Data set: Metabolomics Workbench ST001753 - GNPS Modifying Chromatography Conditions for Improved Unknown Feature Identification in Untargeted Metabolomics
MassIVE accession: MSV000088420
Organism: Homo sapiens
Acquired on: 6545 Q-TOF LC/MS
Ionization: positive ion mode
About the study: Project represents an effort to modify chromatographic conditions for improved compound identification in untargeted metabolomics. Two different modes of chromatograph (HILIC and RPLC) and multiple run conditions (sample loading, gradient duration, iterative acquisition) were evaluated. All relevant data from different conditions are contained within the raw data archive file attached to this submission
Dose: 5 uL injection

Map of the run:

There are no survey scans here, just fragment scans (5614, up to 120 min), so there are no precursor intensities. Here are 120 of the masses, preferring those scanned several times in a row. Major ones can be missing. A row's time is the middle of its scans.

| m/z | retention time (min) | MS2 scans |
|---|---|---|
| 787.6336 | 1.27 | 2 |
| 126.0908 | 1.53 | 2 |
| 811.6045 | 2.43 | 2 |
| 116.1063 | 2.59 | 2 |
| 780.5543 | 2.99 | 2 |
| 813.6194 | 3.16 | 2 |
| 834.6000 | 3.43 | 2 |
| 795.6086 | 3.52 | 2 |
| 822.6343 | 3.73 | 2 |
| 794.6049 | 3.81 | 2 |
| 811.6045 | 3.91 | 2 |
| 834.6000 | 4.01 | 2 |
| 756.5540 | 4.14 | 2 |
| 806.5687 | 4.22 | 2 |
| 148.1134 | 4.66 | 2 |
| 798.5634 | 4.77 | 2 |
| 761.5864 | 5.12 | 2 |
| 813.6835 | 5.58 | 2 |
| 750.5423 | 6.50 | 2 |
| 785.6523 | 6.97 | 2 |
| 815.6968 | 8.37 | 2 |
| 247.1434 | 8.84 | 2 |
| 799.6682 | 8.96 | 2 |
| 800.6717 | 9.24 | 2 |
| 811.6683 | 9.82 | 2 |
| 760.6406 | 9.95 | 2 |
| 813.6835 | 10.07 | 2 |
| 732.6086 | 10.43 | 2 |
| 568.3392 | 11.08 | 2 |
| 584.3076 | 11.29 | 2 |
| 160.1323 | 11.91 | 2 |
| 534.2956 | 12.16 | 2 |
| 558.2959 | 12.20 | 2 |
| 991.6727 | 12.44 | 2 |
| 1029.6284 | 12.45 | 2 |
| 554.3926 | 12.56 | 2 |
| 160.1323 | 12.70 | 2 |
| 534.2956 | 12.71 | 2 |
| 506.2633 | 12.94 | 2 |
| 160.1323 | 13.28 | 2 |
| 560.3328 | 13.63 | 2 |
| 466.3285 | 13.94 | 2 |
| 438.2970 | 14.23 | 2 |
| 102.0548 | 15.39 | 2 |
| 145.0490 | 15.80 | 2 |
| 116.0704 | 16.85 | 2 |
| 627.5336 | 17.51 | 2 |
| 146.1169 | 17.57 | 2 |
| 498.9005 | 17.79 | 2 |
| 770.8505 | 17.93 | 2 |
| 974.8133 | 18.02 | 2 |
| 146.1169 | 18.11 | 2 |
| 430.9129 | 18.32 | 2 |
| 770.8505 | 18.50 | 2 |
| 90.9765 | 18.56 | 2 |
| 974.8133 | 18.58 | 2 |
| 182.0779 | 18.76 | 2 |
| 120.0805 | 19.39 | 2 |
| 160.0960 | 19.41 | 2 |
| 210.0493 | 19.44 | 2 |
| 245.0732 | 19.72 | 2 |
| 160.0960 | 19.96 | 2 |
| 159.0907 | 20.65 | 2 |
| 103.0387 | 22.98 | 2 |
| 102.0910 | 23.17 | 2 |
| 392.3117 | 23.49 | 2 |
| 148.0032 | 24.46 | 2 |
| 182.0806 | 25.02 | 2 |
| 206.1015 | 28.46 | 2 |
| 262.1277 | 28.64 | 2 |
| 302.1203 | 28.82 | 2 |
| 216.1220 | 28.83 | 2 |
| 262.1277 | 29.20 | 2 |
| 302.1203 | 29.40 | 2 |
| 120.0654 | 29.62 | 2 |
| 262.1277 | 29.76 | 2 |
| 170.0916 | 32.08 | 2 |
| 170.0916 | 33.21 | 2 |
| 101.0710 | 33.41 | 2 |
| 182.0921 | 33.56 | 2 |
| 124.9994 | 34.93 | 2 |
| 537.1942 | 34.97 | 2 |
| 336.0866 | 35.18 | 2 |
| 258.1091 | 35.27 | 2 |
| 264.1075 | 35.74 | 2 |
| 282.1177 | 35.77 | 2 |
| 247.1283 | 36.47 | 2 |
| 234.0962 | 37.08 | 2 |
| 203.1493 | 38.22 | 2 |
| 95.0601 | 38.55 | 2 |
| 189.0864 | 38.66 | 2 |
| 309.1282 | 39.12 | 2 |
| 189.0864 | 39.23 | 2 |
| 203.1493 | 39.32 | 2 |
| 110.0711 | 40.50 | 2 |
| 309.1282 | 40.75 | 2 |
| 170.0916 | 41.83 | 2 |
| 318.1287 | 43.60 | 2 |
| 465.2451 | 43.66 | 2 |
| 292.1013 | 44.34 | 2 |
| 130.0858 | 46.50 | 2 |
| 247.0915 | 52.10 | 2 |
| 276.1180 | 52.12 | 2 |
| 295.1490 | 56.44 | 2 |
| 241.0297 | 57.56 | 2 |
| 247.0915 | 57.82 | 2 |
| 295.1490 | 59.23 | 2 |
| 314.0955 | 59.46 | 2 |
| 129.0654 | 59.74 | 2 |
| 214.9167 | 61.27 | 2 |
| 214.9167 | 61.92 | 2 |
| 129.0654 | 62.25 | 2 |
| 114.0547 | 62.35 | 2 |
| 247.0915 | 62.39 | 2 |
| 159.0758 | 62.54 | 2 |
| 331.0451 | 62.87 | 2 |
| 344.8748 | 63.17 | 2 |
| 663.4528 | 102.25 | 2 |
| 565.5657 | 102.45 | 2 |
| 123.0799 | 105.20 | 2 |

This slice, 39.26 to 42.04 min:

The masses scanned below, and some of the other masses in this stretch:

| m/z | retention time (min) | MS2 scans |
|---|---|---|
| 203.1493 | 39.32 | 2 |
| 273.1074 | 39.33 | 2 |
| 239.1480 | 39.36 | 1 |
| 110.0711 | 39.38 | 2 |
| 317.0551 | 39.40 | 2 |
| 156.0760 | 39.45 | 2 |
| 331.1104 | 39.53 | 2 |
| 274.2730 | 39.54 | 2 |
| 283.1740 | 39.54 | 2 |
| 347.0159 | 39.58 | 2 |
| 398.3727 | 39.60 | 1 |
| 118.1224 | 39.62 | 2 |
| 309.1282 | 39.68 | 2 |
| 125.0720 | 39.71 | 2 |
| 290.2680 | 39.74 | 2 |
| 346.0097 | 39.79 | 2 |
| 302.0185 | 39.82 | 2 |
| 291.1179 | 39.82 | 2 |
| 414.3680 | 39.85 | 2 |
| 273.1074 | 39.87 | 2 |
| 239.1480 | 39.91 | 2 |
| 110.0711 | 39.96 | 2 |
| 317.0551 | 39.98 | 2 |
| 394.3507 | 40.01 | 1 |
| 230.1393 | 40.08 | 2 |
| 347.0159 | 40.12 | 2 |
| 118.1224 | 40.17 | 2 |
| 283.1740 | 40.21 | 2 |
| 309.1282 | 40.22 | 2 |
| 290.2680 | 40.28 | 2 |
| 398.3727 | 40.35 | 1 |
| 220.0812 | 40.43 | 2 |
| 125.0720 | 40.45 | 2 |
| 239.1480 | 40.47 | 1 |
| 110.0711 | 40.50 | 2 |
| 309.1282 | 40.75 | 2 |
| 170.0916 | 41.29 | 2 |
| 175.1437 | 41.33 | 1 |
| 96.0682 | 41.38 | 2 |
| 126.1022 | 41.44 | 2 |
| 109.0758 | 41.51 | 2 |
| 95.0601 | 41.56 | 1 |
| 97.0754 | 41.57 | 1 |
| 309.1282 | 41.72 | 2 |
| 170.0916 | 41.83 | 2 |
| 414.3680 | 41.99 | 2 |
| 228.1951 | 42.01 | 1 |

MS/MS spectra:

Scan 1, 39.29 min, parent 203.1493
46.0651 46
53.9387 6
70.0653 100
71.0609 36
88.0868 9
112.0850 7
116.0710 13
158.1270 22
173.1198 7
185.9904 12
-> Likely formula C8H18N4O2 ([M+H]+, ion C8H19N4O2+). Confidence 0.98. Likely class: Carboxylic acids and derivatives.

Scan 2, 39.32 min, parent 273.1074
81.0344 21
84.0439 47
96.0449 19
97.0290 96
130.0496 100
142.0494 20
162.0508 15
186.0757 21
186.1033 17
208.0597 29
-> Assigned product ions: 130.0496 C5H8NO3+, 97.0290 C5H5O2+, 84.0439 C4H6NO+. Ion formula probably C11H17N2O6+. Confidence 0.86. Likely class: Carboxylic acids and derivatives.

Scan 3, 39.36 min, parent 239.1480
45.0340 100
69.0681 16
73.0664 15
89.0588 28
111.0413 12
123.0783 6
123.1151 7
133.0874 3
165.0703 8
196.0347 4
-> Likely formula C10H22O6 ([M+H]+, ion C10H23O6+). A better scan would help confirm this. Confidence 0.92.
Possible structures for C10H22O6 [M+H]+ (probability): pentaethylene glycol, OCCOCCOCCOCCOCCO (0.46); not listed (0.54)

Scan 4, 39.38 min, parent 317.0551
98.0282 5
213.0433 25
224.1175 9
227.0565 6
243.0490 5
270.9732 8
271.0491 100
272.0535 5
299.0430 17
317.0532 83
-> Mass differences fit H2O to 299.0430, CH2O2 to 271.0491. Tentative formulas, best first: C10H13N4O6S+ 0.18.

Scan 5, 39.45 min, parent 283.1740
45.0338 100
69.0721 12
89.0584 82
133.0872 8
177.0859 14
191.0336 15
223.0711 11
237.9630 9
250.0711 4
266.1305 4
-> Small ions: 89.0584 C4H9O2+, 45.0338 C2H5O+. Often a marker: 89.0584 (polyethylene glycol unit); isomers are possible. Tentative formulas, best first: C12H27O7+ 0.48.

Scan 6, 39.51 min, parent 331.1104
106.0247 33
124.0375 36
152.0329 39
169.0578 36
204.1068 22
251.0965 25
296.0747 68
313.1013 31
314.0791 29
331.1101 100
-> Mass differences fit H2O to 313.1013, H2O + NH3 to 296.0747, C6H10O5 to 169.0578. Ion formula probably C11H20N2NaO8+. Confidence 0.57. Likely class: Carboxylic acids and derivatives.

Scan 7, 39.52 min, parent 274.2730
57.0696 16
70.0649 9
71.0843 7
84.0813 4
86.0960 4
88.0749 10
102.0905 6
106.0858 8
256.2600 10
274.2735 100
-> Peaks explained: 106.0858 C4H12NO2+, 102.0905 C5H12NO+, 88.0749 C4H10NO+, 71.0843 C5H11+, 70.0649 C4H8N+, 57.0696 C4H9+. Ion formula C16H36NO2+; adduct and structure open. Confidence 1.00.
Possible structures (probability): Lauryldiethanolamine, CCCCCCCCCCCCN(CCO)CCO as [M+H]+ (0.46); Palmitic acid, CCCCCCCCCCCCCCCC(=O)O as [M+NH4]+ (0.09); not listed (0.45)

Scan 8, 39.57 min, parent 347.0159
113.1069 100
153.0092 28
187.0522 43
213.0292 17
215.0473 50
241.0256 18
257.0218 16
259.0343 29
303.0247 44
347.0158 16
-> Mass differences fit CO2 to 303.0247. Small ions: 113.1069 C6H13N2+.

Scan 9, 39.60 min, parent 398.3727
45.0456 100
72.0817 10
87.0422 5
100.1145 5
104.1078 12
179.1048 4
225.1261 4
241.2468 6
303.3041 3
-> Small ions: 104.1078 C5H14NO+, 72.0817 C4H10N+. Tentative formulas, best first: C23H48N3O2+ 0.49.

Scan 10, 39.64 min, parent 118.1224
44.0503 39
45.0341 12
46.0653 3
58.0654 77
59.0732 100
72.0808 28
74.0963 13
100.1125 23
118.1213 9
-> Mass differences fit H2O to 100.1125, C2H6O to 72.0808. Assigned product ions: 100.1125 C6H14N+, 74.0963 C4H12N+, 72.0808 C4H10N+, 58.0654 C3H8N+, 45.0341 C2H5O+, 44.0503 C2H6N+. [M+H]+ of C6H15NO, probably N,N-Diethylethanolamine, CCN(CC)CCO. Confidence 0.80. Likely class: Organonitrogen compounds.
Possible structures for C6H15NO [M+H]+ (probability): N,N-Diethylethanolamine, CCN(CC)CCO (0.80); not listed (0.20)

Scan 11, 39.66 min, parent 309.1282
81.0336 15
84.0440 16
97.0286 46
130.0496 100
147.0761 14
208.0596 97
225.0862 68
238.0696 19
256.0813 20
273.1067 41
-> Fragments: 208.0596 C10H10NO4+, 130.0496 C5H8NO3+. Likely formula C11H20N2O8 ([M+H]+, ion C11H21N2O8+). Confidence 0.98. Likely class: Carboxylic acids and derivatives.
Possible structures for C11H20N2O8 [M+H]+ (probability): NC(=O)CCC(NCC(=O)C(O)C(O)C(O)CO)C(=O)O (0.45); NC(=O)CCC(NC(C=O)C(O)C(O)C(O)CO)C(=O)O (in silico) (0.03); not listed (0.52)

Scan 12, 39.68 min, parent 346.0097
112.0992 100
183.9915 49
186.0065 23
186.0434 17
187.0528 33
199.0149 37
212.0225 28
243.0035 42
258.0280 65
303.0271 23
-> No annotation.

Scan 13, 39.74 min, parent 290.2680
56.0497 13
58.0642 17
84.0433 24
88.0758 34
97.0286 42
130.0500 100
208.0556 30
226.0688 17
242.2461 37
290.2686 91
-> Fragment formulas: 242.2461 C15H32NO+, 88.0758 C4H10NO+, 84.0433 C4H6NO+, 58.0642 C3H8N+, 56.0497 C3H6N+. Ion formula probably C16H36NO3+.

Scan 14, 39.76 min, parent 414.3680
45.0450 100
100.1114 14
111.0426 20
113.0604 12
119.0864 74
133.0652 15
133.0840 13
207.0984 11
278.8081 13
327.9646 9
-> Small ions: 119.0864 C9H11+, 113.0604 C6H9O2+, 100.1114 C6H14N+. Tentative formulas, best first: C23H48N3O3+ 0.56. If right, neutral C23H47N3O3, [M+H]+.

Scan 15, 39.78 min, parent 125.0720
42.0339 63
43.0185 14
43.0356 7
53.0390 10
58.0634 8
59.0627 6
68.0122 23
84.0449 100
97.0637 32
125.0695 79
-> Ion formula probably C6H9N2O+. Confidence 0.72.

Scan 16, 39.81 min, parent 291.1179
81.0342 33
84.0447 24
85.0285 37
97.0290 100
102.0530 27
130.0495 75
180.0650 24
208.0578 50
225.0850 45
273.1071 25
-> Mass differences fit H2O to 273.1071. Assigned ions: 273.1071 C11H17N2O6+, 225.0850 C10H13N2O4+, 130.0495 C5H8NO3+, 97.0290 C5H5O2+, 85.0285 C4H5O2+, 81.0342 C5H5O+. Likely formula C11H18N2O7 ([M+H]+, ion C11H19N2O7+). Confidence 0.72. Likely class: Carboxylic acids and derivatives.
Possible structures (probability): Chrysopine, NC(=O)CCC1NCC2(OCC(O)C(O)C2O)OC1=O as [M+H]+ (0.25); NC(=O)CCC(NCC(=O)C(O)C(O)C(O)CO)C(=O)O as [M+H-H2O]+ (0.21); not listed (0.54)

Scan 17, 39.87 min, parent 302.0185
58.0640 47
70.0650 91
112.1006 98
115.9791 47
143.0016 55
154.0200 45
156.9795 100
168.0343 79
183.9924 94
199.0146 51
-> Small ions: 70.0650 C4H8N+, 58.0640 C3H8N+. Often a marker: 70.0650 (proline immonium); isomers are possible.

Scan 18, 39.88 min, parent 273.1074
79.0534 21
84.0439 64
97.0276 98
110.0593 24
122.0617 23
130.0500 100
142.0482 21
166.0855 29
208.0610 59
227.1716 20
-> Appears at about the same time as scan 16, and the two masses fit one molecule, C11H18N2O7, as [M+H]+ there and [M+H-H2O]+ here. So this ion is probably C11H17N2O6+.

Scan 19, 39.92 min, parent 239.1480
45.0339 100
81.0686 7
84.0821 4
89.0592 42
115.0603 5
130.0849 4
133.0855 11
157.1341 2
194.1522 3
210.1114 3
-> Peaks explained: 133.0855 C6H13O3+, 89.0592 C4H9O2+, 81.0686 C6H9+, 45.0339 C2H5O+. Likely pentaethylene glycol, OCCOCCOCCOCCOCCO or a close isomer (C10H22O6, [M+H]+). Confidence 0.79. Likely class: Organooxygen compounds.
Possible structures for C10H22O6 [M+H]+ (probability): pentaethylene glycol, OCCOCCOCCOCCOCCO (0.38); not listed (0.62)

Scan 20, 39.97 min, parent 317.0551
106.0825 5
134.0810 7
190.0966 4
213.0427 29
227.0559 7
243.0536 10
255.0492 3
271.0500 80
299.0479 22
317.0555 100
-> Mass differences fit CH2O2 to 271.0500, C2H2O3 to 243.0536. Tentative formulas, best first: C10H13N4O6S+ 0.22.

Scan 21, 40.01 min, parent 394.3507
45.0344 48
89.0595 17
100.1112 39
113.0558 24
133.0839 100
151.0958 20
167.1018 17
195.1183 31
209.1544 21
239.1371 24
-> Ion formula probably C21H48NO5+. The call may need more than this one scan.

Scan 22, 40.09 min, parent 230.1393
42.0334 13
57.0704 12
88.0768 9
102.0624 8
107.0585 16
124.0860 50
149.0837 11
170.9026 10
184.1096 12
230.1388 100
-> Ion formula probably C12H16N5+. A better scan would help confirm this.

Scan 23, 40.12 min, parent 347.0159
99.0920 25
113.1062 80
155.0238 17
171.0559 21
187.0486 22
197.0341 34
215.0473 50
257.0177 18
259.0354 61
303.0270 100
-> Mass differences fit CO2 to 303.0270. Small ions: 113.1062 C6H13N2+, 99.0920 C5H11N2+. Tentative formulas, best first: C9H14N2NaO7P2+ 0.09.

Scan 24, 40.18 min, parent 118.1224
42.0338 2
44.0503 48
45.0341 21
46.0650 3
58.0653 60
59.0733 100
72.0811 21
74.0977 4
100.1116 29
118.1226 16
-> Mass differences fit H2O to 100.1116, C2H6O to 72.0811. Fragments: 100.1116 C6H14N+, 58.0653 C3H8N+, 44.0503 C2H6N+. [M+H]+ of C6H15NO, probably N,N-Diethylethanolamine, CCN(CC)CCO. Confidence 0.80. Likely class: Organonitrogen compounds.
Possible structures for C6H15NO [M+H]+ (probability): N,N-Diethylethanolamine, CCN(CC)CCO (0.80); not listed (0.20)

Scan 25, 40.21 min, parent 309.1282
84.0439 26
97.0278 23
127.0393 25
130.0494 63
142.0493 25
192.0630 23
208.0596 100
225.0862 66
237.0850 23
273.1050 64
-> Assigned product ions: 225.0862 C10H13N2O4+, 208.0596 C10H10NO4+, 130.0494 C5H8NO3+. Likely formula C11H20N2O8 ([M+H]+, ion C11H21N2O8+). Confidence 0.94. Likely class: Carboxylic acids and derivatives.
Possible structures for C11H20N2O8 [M+H]+ (probability): NC(=O)CCC(NCC(=O)C(O)C(O)C(O)CO)C(=O)O (0.45); NC(=O)CCC(NC(C=O)C(O)C(O)C(O)CO)C(=O)O (in silico) (0.03); not listed (0.52)

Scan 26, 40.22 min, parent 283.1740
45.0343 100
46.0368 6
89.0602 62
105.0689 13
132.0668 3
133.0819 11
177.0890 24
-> Assigned product ions: 105.0689 C8H9+, 89.0602 C4H9O2+, 45.0343 C2H5O+. Tentatively Hexaethylene glycol, OCCOCCOCCOCCOCCOCCO (C12H26O7, [M+H]+). Confidence 0.69. Likely class: Organooxygen compounds.
Possible structures for C12H26O7 [M+H]+ (probability): Hexaethylene glycol, OCCOCCOCCOCCOCCOCCO (0.69); not listed (0.31)

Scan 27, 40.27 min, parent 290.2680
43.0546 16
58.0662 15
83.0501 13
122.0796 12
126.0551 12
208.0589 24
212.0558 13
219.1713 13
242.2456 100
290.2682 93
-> Ion formula probably C16H36NO3+. Confidence 0.64.

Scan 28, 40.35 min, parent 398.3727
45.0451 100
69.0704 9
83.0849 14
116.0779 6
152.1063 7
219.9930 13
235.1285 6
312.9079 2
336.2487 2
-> Small ions: 83.0849 C6H11+, 69.0704 C5H9+. Tentative formulas, best first: C23H48N3O2+ 0.53. If right, neutral C23H47N3O2, [M+H]+.

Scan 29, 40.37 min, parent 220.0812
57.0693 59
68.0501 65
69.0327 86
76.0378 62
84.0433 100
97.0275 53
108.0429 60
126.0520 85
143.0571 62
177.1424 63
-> Ion formula probably C8H14NO6+. Confidence 0.89.
Possible structures (probability): O=C(CO)NC1C(O)OC(CO)C(O)C1O as [M+H-H2O]+ (0.08); CC(=O)N(O)C1C(O)OC(CO)C(O)C1O as [M+H-H2O]+ (0.06); OCC1=NC2C(O1)OC(CO)C(O)C2O as [M+H]+ (0.06); not listed (0.80)

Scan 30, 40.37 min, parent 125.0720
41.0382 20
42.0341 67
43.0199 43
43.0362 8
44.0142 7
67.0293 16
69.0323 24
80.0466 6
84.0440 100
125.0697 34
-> Small ions: 84.0440 C4H6NO+, 67.0293 C3H3N2+, 42.0341 C2H4N+, 41.0382 C3H5+. Often a marker: 84.0440 (glutamate or glutamine fragment); isomers are possible.

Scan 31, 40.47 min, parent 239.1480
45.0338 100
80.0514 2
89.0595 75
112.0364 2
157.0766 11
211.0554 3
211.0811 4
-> Tentatively pentaethylene glycol, OCCOCCOCCOCCOCCO (C10H22O6, [M+H]+). A better scan would help confirm this. Confidence 0.61.
Possible structures for C10H22O6 [M+H]+ (probability): pentaethylene glycol, OCCOCCOCCOCCOCCO (0.61); not listed (0.39)

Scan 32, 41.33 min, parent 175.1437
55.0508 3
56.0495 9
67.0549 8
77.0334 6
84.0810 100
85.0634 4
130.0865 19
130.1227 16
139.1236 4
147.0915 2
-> N6,N6-Dimethyllysine, C8H18N2O2, [M+H]+, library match (level 2). SMILES CN(C)CCCCC(N)C(=O)O. Compound class: Organic acids and derivatives > Carboxylic acids and derivatives.

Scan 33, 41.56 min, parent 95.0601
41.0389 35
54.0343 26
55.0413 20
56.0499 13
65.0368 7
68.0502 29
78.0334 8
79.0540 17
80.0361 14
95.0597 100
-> Fragments: 68.0502 C4H6N+, 56.0499 C3H6N+, 54.0343 C3H4N+, 41.0389 C3H5+. Ion formula C5H7N2+; adduct and structure open. Confidence 1.00. Likely class: Diazines.

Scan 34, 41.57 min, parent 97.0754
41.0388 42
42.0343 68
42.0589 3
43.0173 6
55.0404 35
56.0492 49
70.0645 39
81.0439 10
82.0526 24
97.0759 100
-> Assigned ions: 70.0645 C4H8N+, 56.0492 C3H6N+, 42.0343 C2H4N+, 41.0388 C3H5+. Ion formula C5H9N2+; adduct and structure open. Confidence 1.00. Likely class: Azoles.

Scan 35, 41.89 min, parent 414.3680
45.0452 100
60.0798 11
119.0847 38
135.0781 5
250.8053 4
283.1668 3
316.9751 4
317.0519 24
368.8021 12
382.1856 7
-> Small ions: 60.0798 C3H10N+. Tentative formulas, best first: C23H48N3O3+ 0.29.

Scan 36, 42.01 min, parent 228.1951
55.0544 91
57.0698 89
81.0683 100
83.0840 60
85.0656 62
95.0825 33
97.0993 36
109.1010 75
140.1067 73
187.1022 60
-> Ion formula C13H26NO2+; adduct and structure open. Confidence 0.99.

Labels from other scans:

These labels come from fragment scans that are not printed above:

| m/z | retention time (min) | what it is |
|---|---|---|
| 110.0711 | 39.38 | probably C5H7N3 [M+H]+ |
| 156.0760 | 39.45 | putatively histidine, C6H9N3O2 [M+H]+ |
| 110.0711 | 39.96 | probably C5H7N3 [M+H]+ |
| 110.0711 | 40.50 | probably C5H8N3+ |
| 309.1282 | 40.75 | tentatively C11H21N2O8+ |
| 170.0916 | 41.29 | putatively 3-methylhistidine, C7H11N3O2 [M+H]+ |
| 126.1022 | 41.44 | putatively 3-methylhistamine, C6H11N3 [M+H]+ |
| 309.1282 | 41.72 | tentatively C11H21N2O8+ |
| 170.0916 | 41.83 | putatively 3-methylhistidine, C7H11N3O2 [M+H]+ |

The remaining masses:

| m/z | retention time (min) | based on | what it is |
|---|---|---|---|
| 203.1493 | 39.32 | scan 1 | probably C8H18N4O2 [M+H]+ |
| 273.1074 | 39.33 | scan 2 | tentatively C11H17N2O6+ |
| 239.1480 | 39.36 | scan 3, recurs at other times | probably C10H22O6 [M+H]+ (perhaps background, or a peak's tail) |
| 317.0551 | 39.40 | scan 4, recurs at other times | unknown (perhaps background, or a peak's tail) |
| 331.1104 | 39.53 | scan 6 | tentatively C11H20N2NaO8+ |
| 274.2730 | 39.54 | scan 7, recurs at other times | C16H36NO2+ (perhaps background, or a peak's tail) |
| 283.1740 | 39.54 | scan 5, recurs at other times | unknown (perhaps background, or a peak's tail) |
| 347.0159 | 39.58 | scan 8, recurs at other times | unknown (perhaps background, or a peak's tail) |
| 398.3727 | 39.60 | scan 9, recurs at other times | unknown (perhaps background, or a peak's tail) |
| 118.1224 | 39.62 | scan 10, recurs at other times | likely N,N-Diethylethanolamine, C6H15NO [M+H]+, usually a lab contaminant (perhaps background, or a peak's tail) |
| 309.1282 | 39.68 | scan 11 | probably C11H20N2O8 [M+H]+ |
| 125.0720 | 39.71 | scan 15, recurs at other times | tentatively C6H9N2O+ (perhaps background, or a peak's tail) |
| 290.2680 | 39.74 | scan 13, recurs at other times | tentatively C16H36NO3+ (perhaps background, or a peak's tail) |
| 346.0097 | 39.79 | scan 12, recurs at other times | unknown (perhaps background, or a peak's tail) |
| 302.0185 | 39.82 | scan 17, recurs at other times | unknown (perhaps background, or a peak's tail) |
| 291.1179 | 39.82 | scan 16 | probably C11H18N2O7 [M+H]+ |
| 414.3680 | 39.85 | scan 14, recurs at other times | unknown (perhaps background, or a peak's tail) |
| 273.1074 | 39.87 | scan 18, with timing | probably [M+H-H2O]+ of the molecule that gives 291.1179 (C11H18N2O7) |
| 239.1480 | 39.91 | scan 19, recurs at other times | likely pentaethylene glycol or an isomer, C10H22O6 [M+H]+, usually a lab contaminant (perhaps background, or a peak's tail) |
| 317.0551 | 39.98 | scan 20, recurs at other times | unknown (perhaps background, or a peak's tail) |
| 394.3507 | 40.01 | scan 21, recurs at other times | tentatively C21H48NO5+ (perhaps background, or a peak's tail) |
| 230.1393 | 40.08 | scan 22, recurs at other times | tentatively C12H16N5+ (perhaps background, or a peak's tail) |
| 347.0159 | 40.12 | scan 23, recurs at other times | unknown (perhaps background, or a peak's tail) |
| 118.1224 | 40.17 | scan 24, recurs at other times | likely N,N-Diethylethanolamine, C6H15NO [M+H]+, usually a lab contaminant (perhaps background, or a peak's tail) |
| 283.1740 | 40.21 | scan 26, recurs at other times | tentatively Hexaethylene glycol, C12H26O7 [M+H]+, usually a lab contaminant (perhaps background, or a peak's tail) |
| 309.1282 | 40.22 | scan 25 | probably C11H20N2O8 [M+H]+ |
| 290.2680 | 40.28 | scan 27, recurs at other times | tentatively C16H36NO3+ (perhaps background, or a peak's tail) |
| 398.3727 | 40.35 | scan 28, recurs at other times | unknown (perhaps background, or a peak's tail) |
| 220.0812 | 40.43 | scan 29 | tentatively C8H14NO6+ |
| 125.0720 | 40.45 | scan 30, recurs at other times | unknown (perhaps background, or a peak's tail) |
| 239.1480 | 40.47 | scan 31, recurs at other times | tentatively pentaethylene glycol, C10H22O6 [M+H]+, usually a lab contaminant (perhaps background, or a peak's tail) |
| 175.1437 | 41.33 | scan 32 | putatively N6,N6-Dimethyllysine, C8H18N2O2 [M+H]+ |
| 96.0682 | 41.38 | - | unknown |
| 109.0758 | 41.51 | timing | probably [M+H-NH3]+ of the molecule that gives 126.1022 (putatively 3-methylhistamine) |
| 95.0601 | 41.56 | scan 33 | C5H7N2+ |
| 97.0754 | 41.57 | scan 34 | C5H9N2+ |
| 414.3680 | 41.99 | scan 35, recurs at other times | unknown (perhaps background, or a peak's tail) |
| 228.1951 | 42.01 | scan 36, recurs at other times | C13H26NO2+ (perhaps background, or a peak's tail) |

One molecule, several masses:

- At 39.82 min, 2 masses probably come from one molecule, C11H18N2O7: 291.1179 [M+H]+ and 273.1074 [M+H-H2O]+.
- At 41.44 min, 2 masses probably come from one molecule, putatively 3-methylhistamine (C6H11N3): 126.1022 [M+H]+ and 109.0758 [M+H-NH3]+.